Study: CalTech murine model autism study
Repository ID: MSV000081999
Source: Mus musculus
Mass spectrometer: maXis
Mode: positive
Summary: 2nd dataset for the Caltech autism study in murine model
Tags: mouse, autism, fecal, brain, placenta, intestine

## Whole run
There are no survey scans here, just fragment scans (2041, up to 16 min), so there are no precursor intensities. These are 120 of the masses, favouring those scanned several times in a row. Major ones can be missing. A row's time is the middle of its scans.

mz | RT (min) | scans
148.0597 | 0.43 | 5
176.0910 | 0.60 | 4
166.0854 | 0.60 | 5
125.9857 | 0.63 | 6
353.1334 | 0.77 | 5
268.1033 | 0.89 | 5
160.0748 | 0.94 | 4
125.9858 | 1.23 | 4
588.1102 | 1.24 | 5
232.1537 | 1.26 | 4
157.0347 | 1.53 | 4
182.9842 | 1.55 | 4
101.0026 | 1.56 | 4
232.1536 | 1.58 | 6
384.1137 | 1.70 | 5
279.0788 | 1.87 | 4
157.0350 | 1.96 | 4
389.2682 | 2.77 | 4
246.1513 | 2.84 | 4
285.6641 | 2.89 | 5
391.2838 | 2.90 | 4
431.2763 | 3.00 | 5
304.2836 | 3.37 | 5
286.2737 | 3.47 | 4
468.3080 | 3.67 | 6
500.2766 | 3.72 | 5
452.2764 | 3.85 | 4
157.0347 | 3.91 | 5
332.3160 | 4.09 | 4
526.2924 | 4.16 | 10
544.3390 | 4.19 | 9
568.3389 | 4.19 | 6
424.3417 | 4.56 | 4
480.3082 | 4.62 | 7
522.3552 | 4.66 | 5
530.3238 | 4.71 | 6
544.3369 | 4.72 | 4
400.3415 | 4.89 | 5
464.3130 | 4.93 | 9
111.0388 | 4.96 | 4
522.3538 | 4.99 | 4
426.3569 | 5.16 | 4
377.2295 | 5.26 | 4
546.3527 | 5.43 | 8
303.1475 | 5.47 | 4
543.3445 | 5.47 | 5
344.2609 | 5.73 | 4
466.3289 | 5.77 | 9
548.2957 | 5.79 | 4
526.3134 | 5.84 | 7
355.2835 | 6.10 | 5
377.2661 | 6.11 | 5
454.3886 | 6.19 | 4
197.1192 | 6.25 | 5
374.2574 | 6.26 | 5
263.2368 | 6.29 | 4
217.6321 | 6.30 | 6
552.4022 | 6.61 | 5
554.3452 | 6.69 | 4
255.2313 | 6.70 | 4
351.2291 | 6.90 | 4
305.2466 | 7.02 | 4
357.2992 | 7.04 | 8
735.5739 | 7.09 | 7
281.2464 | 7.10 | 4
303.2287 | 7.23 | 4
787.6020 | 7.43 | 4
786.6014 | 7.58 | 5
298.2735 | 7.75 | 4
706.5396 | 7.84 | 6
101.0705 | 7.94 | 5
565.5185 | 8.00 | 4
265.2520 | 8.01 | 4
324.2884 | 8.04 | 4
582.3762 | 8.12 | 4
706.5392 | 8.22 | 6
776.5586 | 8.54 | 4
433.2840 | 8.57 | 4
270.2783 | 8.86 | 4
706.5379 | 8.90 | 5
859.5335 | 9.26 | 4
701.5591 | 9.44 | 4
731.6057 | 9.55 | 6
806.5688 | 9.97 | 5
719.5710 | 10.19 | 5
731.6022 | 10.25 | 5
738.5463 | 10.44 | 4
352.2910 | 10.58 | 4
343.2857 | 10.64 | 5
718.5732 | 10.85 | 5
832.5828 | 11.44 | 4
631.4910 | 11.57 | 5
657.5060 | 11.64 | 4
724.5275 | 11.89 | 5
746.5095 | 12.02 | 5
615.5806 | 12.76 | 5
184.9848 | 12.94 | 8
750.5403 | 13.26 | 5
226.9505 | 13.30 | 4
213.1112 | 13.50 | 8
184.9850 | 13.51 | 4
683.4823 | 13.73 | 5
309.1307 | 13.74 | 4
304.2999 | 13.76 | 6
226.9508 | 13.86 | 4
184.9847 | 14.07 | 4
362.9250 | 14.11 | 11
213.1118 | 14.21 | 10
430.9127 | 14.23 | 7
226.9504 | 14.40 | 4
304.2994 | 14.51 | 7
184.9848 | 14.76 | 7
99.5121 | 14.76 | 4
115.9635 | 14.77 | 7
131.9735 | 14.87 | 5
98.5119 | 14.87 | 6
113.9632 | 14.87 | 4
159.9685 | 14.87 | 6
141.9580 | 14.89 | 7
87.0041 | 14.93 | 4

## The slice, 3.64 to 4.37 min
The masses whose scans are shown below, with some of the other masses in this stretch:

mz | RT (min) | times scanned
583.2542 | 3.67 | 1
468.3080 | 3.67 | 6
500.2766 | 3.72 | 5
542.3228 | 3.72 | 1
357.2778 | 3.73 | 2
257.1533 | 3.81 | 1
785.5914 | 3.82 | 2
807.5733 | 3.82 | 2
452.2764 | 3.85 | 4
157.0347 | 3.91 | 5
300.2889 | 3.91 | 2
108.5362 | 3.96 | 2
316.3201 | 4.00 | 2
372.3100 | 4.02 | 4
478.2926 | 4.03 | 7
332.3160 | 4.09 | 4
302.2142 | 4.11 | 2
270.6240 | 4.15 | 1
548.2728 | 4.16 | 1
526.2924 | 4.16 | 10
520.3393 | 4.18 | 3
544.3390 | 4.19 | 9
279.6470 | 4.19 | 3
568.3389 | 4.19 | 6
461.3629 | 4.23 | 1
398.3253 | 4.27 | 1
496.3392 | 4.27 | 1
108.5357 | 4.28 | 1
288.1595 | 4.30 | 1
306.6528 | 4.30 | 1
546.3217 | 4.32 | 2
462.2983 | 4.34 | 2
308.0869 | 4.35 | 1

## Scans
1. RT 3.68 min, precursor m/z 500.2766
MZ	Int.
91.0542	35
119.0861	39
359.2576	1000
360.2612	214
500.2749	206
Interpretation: [M+H]+ of LPE 20:5, C25H42NO7P (rule-based lipid annotation).
Fragment ions: 359.2576 C23H35O3+; 500.2749 precursor

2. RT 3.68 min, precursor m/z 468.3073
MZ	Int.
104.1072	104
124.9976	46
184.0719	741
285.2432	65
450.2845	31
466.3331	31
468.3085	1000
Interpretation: lysophosphatidylcholine; LPC 14:0; C22H46NO7P; [M+H]+.
Fragment ions: 104.1072 C5H14NO+; 184.0719 C5H15NO4P+; 285.2432 C17H33O3+; 468.3085 precursor

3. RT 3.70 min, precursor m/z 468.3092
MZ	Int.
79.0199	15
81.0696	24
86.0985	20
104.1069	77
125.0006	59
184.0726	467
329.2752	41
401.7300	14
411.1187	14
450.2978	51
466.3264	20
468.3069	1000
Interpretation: Fragments are those of a lysophosphatidylcholine. Mass fits LPC 14:0, C22H46NO7P, as [M+H]+. The spectrum gives chain length, not branching or attachment site.
Fragment ions: 81.0696 C6H9+; 104.1069 C5H14NO+; 125.0006 C2H6O4P+; 184.0726 C5H15NO4P+; 450.2978 C22H45NO6P+ (H2O lost); 468.3069 precursor

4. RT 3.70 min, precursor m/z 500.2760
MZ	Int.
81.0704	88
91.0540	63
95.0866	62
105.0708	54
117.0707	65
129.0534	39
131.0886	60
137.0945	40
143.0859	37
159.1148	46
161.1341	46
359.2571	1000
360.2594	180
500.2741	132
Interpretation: Fragments are those of a lysophosphatidylethanolamine. Mass fits LPE 20:5, C25H42NO7P, as [M+H]+.
Fragment ions: 81.0704 C6H9+; 91.0540 C7H7+; 95.0866 C7H11+; 105.0708 C8H9+; 117.0707 C9H9+; 137.0945 C9H13O+; 159.1148 C12H15+; 359.2571 C23H35O3+; 500.2741 precursor

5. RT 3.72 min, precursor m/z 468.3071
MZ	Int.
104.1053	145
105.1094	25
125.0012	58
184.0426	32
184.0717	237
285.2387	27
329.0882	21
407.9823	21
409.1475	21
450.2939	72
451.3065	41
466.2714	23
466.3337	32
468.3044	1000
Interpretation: LPC 14:0, C22H46NO7P, [M+H]+; lysophosphatidylcholine by its class-specific fragments.
Fragment ions: 104.1053 C5H14NO+; 184.0717 C5H15NO4P+; 285.2387 C17H33O3+; 450.2939 C22H45NO6P+ (H2O lost); 468.3044 precursor

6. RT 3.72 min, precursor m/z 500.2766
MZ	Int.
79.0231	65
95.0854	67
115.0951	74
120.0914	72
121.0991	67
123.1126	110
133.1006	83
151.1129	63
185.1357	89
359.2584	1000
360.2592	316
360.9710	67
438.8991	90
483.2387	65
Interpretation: lysophosphatidylethanolamine; LPE 20:5; C25H42NO7P; [M+H]+.
Fragment ions: 95.0854 C7H11+; 133.1006 C10H13+; 359.2584 C23H35O3+

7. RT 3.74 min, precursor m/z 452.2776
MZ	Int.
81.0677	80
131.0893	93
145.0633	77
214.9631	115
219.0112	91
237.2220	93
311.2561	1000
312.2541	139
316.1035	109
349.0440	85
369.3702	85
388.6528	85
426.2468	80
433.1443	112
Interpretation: Lipid: LPE 16:1 (C21H42NO7P, [M+H]+).
Fragment ions: 145.0633 C10H9O+; 237.2220 C16H29O+; 311.2561 C19H35O3+; 312.2541 C18H34NO3+

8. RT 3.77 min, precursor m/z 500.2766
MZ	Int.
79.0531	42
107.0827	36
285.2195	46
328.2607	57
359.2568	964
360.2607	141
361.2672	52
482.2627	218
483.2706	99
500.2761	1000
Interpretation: Lipid: LPE 20:5 (C25H42NO7P, [M+H]+).
Fragment ions: 79.0531 C6H7+; 285.2195 C20H29O+; 328.2607 C22H34NO+; 359.2568 C23H35O3+; 482.2627 C25H41NO6P+ (H2O lost); 500.2761 precursor

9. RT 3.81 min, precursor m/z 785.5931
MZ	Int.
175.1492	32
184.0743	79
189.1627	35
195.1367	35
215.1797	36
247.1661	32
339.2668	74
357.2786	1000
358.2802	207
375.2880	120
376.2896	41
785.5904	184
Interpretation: The ion is C48H81O8+. Likely class: Steroids and steroid derivatives.
Fragment ions: 339.2668 C24H35O+; 357.2786 C24H37O2+; 375.2880 C24H39O3+; 785.5904 precursor

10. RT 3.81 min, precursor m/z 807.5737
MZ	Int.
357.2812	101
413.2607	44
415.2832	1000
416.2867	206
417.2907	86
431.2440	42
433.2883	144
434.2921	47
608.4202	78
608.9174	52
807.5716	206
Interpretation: The ion is C48H80NaO8+.
Fragment ions: 431.2440 C25H35O6+; 807.5716 precursor

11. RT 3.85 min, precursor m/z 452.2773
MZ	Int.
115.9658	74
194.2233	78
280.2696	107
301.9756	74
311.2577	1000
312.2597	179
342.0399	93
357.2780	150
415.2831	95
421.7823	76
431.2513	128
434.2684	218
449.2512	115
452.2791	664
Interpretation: lysophosphatidylethanolamine; LPE 16:1; C21H42NO7P; [M+H]+. The chain is known only by its carbons and double bonds.
Fragment ions: 311.2577 C19H35O3+; 434.2684 C21H41NO6P+ (H2O lost); 452.2791 precursor

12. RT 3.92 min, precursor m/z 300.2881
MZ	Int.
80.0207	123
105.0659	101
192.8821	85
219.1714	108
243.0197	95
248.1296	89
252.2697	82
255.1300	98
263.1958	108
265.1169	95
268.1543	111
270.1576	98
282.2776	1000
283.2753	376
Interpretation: The ion is C18H38NO2+.
Fragment ions: 252.2697 C17H34N+ (CH4O2 lost); 282.2776 C18H36NO+ (H2O lost)

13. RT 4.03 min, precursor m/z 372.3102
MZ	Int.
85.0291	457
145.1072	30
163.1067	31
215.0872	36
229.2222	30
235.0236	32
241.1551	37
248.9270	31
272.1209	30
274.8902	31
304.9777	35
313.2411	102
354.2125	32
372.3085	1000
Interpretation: The ion is C21H42NO4+. Likely class: Fatty Acyls.
Fragment ions: 85.0291 C4H5O2+; 372.3085 precursor

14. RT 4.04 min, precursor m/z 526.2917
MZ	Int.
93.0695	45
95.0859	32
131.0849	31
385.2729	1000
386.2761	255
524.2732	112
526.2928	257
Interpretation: LPE 22:6, C27H44NO7P, [M+H]+; lysophosphatidylethanolamine by its class-specific fragments. Double-bond position and branching are not determined.
Fragment ions: 93.0695 C7H9+; 385.2729 C25H37O3+; 526.2928 precursor

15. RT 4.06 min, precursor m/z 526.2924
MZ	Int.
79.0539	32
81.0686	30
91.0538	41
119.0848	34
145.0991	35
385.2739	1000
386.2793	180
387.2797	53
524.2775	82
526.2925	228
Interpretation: [M+H]+ of LPE 22:6, C27H44NO7P (rule-based lipid annotation). The chain is known only by its carbons and double bonds.
Fragment ions: 91.0538 C7H7+; 385.2739 C25H37O3+; 526.2925 precursor

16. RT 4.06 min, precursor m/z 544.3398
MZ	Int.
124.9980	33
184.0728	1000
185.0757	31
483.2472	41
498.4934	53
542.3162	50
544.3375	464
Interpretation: Lipid: LPC 20:4 (C28H50NO7P, [M+H]+). Double-bond position and branching are not determined.
Fragment ions: 184.0728 C5H15NO4P+; 544.3375 precursor

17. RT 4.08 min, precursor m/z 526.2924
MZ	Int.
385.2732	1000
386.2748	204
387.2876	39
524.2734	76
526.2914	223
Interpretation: Lipid: LPE 22:6 (C27H44NO7P, [M+H]+).
Fragment ions: 385.2732 C25H37O3+; 526.2914 precursor

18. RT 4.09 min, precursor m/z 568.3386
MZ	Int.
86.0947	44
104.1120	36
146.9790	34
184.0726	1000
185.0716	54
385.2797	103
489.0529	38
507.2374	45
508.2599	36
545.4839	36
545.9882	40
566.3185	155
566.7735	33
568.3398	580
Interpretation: The ion is C30H51NO7P+. Likely class: Glycerophospholipids.
Fragment ions: 86.0947 C5H12N+; 184.0726 C5H15NO4P+; 568.3398 precursor

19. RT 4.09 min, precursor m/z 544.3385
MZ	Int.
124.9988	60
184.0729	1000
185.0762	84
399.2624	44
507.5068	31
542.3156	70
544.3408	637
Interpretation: [M+H]+ of LPC 20:4, C28H50NO7P (rule-based lipid annotation).
Fragment ions: 124.9988 C2H6O4P+; 184.0729 C5H15NO4P+; 399.2624 C22H40O4P+; 544.3408 precursor

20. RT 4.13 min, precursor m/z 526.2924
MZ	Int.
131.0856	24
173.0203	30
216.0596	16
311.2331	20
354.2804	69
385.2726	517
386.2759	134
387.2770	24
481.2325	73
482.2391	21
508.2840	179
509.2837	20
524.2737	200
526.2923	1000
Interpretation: Fragments are those of a lysophosphatidylethanolamine. Mass fits LPE 22:6, C27H44NO7P, as [M+H]+.
Fragment ions: 131.0856 C10H11+; 173.0203 C3H10O6P+; 354.2804 C24H36NO+; 385.2726 C25H37O3+; 481.2325 C25H38O7P+ (C2H7N lost); 508.2840 C27H43NO6P+ (H2O lost); 526.2923 precursor

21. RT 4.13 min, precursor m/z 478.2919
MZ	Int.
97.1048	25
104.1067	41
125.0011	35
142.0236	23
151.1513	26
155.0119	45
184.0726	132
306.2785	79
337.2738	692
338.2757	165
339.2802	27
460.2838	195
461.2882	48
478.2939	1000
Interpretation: The ion is C23H45NO7P+.
Fragment ions: 104.1067 C5H14NO+; 184.0726 C5H15NO4P+; 306.2785 C20H36NO+; 337.2738 C21H37O3+; 460.2838 C23H43NO6P+ (H2O lost); 478.2939 precursor

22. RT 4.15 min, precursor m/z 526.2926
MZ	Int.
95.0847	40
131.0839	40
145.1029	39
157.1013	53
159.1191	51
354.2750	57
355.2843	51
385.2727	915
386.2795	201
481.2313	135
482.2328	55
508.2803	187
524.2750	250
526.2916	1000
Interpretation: [M+H]+ of LPE 22:6, C27H44NO7P (rule-based lipid annotation).
Fragment ions: 95.0847 C7H11+; 131.0839 C10H11+; 157.1013 C12H13+; 355.2843 C21H39O4+; 385.2727 C25H37O3+; 386.2795 C21H41NO3P+; 481.2313 C25H38O7P+ (C2H7N lost); 508.2803 C27H43NO6P+ (H2O lost); 526.2916 precursor

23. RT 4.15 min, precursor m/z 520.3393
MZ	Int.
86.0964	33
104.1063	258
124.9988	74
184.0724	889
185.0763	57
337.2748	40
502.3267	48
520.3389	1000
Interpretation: Level 3: LPC 18:2 | C26H50NO7P | [M+H]+.
Fragment ions: 104.1063 C5H14NO+; 124.9988 C2H6O4P+; 184.0724 C5H15NO4P+; 502.3267 C26H49NO6P+ (H2O lost); 520.3389 precursor

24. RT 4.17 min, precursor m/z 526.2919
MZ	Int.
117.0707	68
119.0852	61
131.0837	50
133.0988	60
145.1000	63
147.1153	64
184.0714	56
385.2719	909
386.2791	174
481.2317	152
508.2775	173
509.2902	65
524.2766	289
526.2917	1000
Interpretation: The ion is C27H45NO7P+. Likely class: Glycerophospholipids.
Fragment ions: 117.0707 C9H9+; 119.0852 C9H11+; 131.0837 C10H11+; 145.1000 C11H13+; 147.1153 C11H15+; 184.0714 C5H15NO4P+; 385.2719 C25H37O3+; 386.2791 C21H41NO3P+; 481.2317 C25H38O7P+ (C2H7N lost); 508.2775 C27H43NO6P+ (H2O lost); 526.2917 precursor

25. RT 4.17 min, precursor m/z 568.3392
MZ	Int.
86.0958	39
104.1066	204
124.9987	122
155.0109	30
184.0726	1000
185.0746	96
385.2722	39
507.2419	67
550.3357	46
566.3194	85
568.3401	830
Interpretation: Fragments are those of a lysophosphatidylcholine. Mass fits LPC 22:6, C30H50NO7P, as [M+H]+. Double-bond position and branching are not determined.
Fragment ions: 104.1066 C5H14NO+; 124.9987 C2H6O4P+; 184.0726 C5H15NO4P+; 568.3401 precursor

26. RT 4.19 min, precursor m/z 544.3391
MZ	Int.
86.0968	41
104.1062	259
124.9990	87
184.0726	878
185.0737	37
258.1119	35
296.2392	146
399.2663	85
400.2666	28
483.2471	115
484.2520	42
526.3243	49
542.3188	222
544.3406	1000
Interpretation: Lipid: LPC 20:4 (C28H50NO7P, [M+H]+).
Fragment ions: 86.0968 C5H12N+; 104.1062 C5H14NO+; 124.9990 C2H6O4P+; 184.0726 C5H15NO4P+; 399.2663 C22H40O4P+; 526.3243 C28H49NO6P+ (H2O lost); 544.3406 precursor

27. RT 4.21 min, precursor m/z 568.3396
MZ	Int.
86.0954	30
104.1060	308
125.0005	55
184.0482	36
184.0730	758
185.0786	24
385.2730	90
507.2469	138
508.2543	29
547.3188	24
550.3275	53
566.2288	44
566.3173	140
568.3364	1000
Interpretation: Level 3: LPC 22:6 | C30H50NO7P | [M+H]+. The chain is known only by its carbons and double bonds.
Fragment ions: 86.0954 C5H12N+; 104.1060 C5H14NO+; 125.0005 C2H6O4P+; 184.0730 C5H15NO4P+; 550.3275 C30H49NO6P+ (H2O lost); 568.3364 precursor

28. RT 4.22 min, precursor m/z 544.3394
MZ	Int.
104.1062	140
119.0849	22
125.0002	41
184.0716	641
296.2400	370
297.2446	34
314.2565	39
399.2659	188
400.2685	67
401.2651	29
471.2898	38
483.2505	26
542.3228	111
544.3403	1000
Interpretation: Level 3: LPC 20:4 | C28H50NO7P | [M+H]+.
Fragment ions: 104.1062 C5H14NO+; 125.0002 C2H6O4P+; 184.0716 C5H15NO4P+; 399.2659 C22H40O4P+; 544.3403 precursor

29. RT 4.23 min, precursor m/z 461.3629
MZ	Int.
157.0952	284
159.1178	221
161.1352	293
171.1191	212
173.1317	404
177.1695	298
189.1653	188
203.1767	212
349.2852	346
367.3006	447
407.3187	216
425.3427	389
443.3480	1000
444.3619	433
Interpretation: The ion is C29H49O4+.

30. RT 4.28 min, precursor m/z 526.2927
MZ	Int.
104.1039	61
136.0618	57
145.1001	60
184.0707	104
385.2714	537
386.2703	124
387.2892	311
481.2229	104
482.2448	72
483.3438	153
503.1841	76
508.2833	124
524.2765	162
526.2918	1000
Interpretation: Tentative composition C27H45NO7P+. Likely class: Glycerophospholipids.
Fragment ions: 145.1001 C11H13+; 385.2714 C25H37O3+; 386.2703 C24H36NO3+; 387.2892 C25H39O3+; 508.2833 C27H43NO6P+ (H2O lost); 526.2918 precursor

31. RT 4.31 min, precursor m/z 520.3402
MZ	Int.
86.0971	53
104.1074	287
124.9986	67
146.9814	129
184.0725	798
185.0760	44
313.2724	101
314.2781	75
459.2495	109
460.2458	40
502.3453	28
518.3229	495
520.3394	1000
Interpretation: Likely formula C26H50NO7P ([M+H]+, ion C26H51NO7P+). Likely class: Glycerophospholipids.
Fragment ions: 86.0971 C5H12N+; 104.1074 C5H14NO+; 124.9986 C2H6O4P+; 184.0725 C5H15NO4P+; 313.2724 C19H37O3+; 520.3394 precursor

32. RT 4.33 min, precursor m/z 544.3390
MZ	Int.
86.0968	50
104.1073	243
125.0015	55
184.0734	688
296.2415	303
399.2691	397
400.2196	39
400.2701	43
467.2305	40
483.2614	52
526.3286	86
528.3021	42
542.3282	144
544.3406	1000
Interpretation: Tentatively the lipid LPC 20:4 (C28H50NO7P, [M+H]+).
Fragment ions: 86.0968 C5H12N+; 104.1073 C5H14NO+; 400.2196 C20H35NO5P+; 526.3286 C28H49NO6P+ (H2O lost); 528.3021 C27H47NO7P+ (CH4 lost); 544.3406 precursor

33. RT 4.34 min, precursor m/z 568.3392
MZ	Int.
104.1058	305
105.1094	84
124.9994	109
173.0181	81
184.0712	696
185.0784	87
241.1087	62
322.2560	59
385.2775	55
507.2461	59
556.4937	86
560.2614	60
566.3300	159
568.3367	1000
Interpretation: Probably LPC 22:6, C30H50NO7P, as [M+H]+.
Fragment ions: 104.1058 C5H14NO+; 124.9994 C2H6O4P+; 184.0712 C5H15NO4P+; 185.0784 C9H13O4+

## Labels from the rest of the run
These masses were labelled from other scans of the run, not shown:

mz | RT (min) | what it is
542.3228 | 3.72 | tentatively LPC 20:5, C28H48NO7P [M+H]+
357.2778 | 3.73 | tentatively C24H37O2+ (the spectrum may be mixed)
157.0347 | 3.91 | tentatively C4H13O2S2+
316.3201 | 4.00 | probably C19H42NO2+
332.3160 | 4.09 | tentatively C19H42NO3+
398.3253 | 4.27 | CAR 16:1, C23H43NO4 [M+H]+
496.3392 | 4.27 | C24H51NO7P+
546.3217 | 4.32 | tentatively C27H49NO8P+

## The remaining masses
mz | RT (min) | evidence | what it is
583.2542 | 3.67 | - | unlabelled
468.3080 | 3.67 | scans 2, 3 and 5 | LPC 14:0, C22H46NO7P [M+H]+
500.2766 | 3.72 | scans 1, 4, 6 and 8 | LPE 20:5, C25H42NO7P [M+H]+
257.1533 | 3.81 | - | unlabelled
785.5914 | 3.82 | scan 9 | C48H81O8+
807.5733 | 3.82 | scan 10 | C48H80NaO8+
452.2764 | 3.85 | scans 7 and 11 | LPE 16:1, C21H42NO7P [M+H]+
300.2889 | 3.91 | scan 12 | C18H38NO2+
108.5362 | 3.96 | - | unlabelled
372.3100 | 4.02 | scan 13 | C21H42NO4+
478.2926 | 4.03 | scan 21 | C23H45NO7P+
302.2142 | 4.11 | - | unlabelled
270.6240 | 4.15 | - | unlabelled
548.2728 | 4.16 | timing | probably [M+Na]+ of the molecule that gives 526.2924 (LPE 22:6)
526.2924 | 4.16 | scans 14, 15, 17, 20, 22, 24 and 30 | LPE 22:6, C27H44NO7P [M+H]+
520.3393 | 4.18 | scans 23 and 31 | LPC 18:2, C26H50NO7P [M+H]+
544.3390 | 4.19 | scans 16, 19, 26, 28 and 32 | LPC 20:4, C28H50NO7P [M+H]+
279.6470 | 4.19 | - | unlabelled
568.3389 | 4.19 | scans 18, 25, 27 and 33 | LPC 22:6, C30H50NO7P [M+H]+
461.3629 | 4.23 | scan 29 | probably C29H49O4+
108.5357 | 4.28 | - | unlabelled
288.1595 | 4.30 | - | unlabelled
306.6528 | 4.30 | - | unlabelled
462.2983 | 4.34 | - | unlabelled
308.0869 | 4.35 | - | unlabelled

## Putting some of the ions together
- At 4.16 min, 2 masses probably come from one molecule, LPE 22:6 (C27H44NO7P): 526.2924 [M+H]+ and 548.2728 [M+Na]+.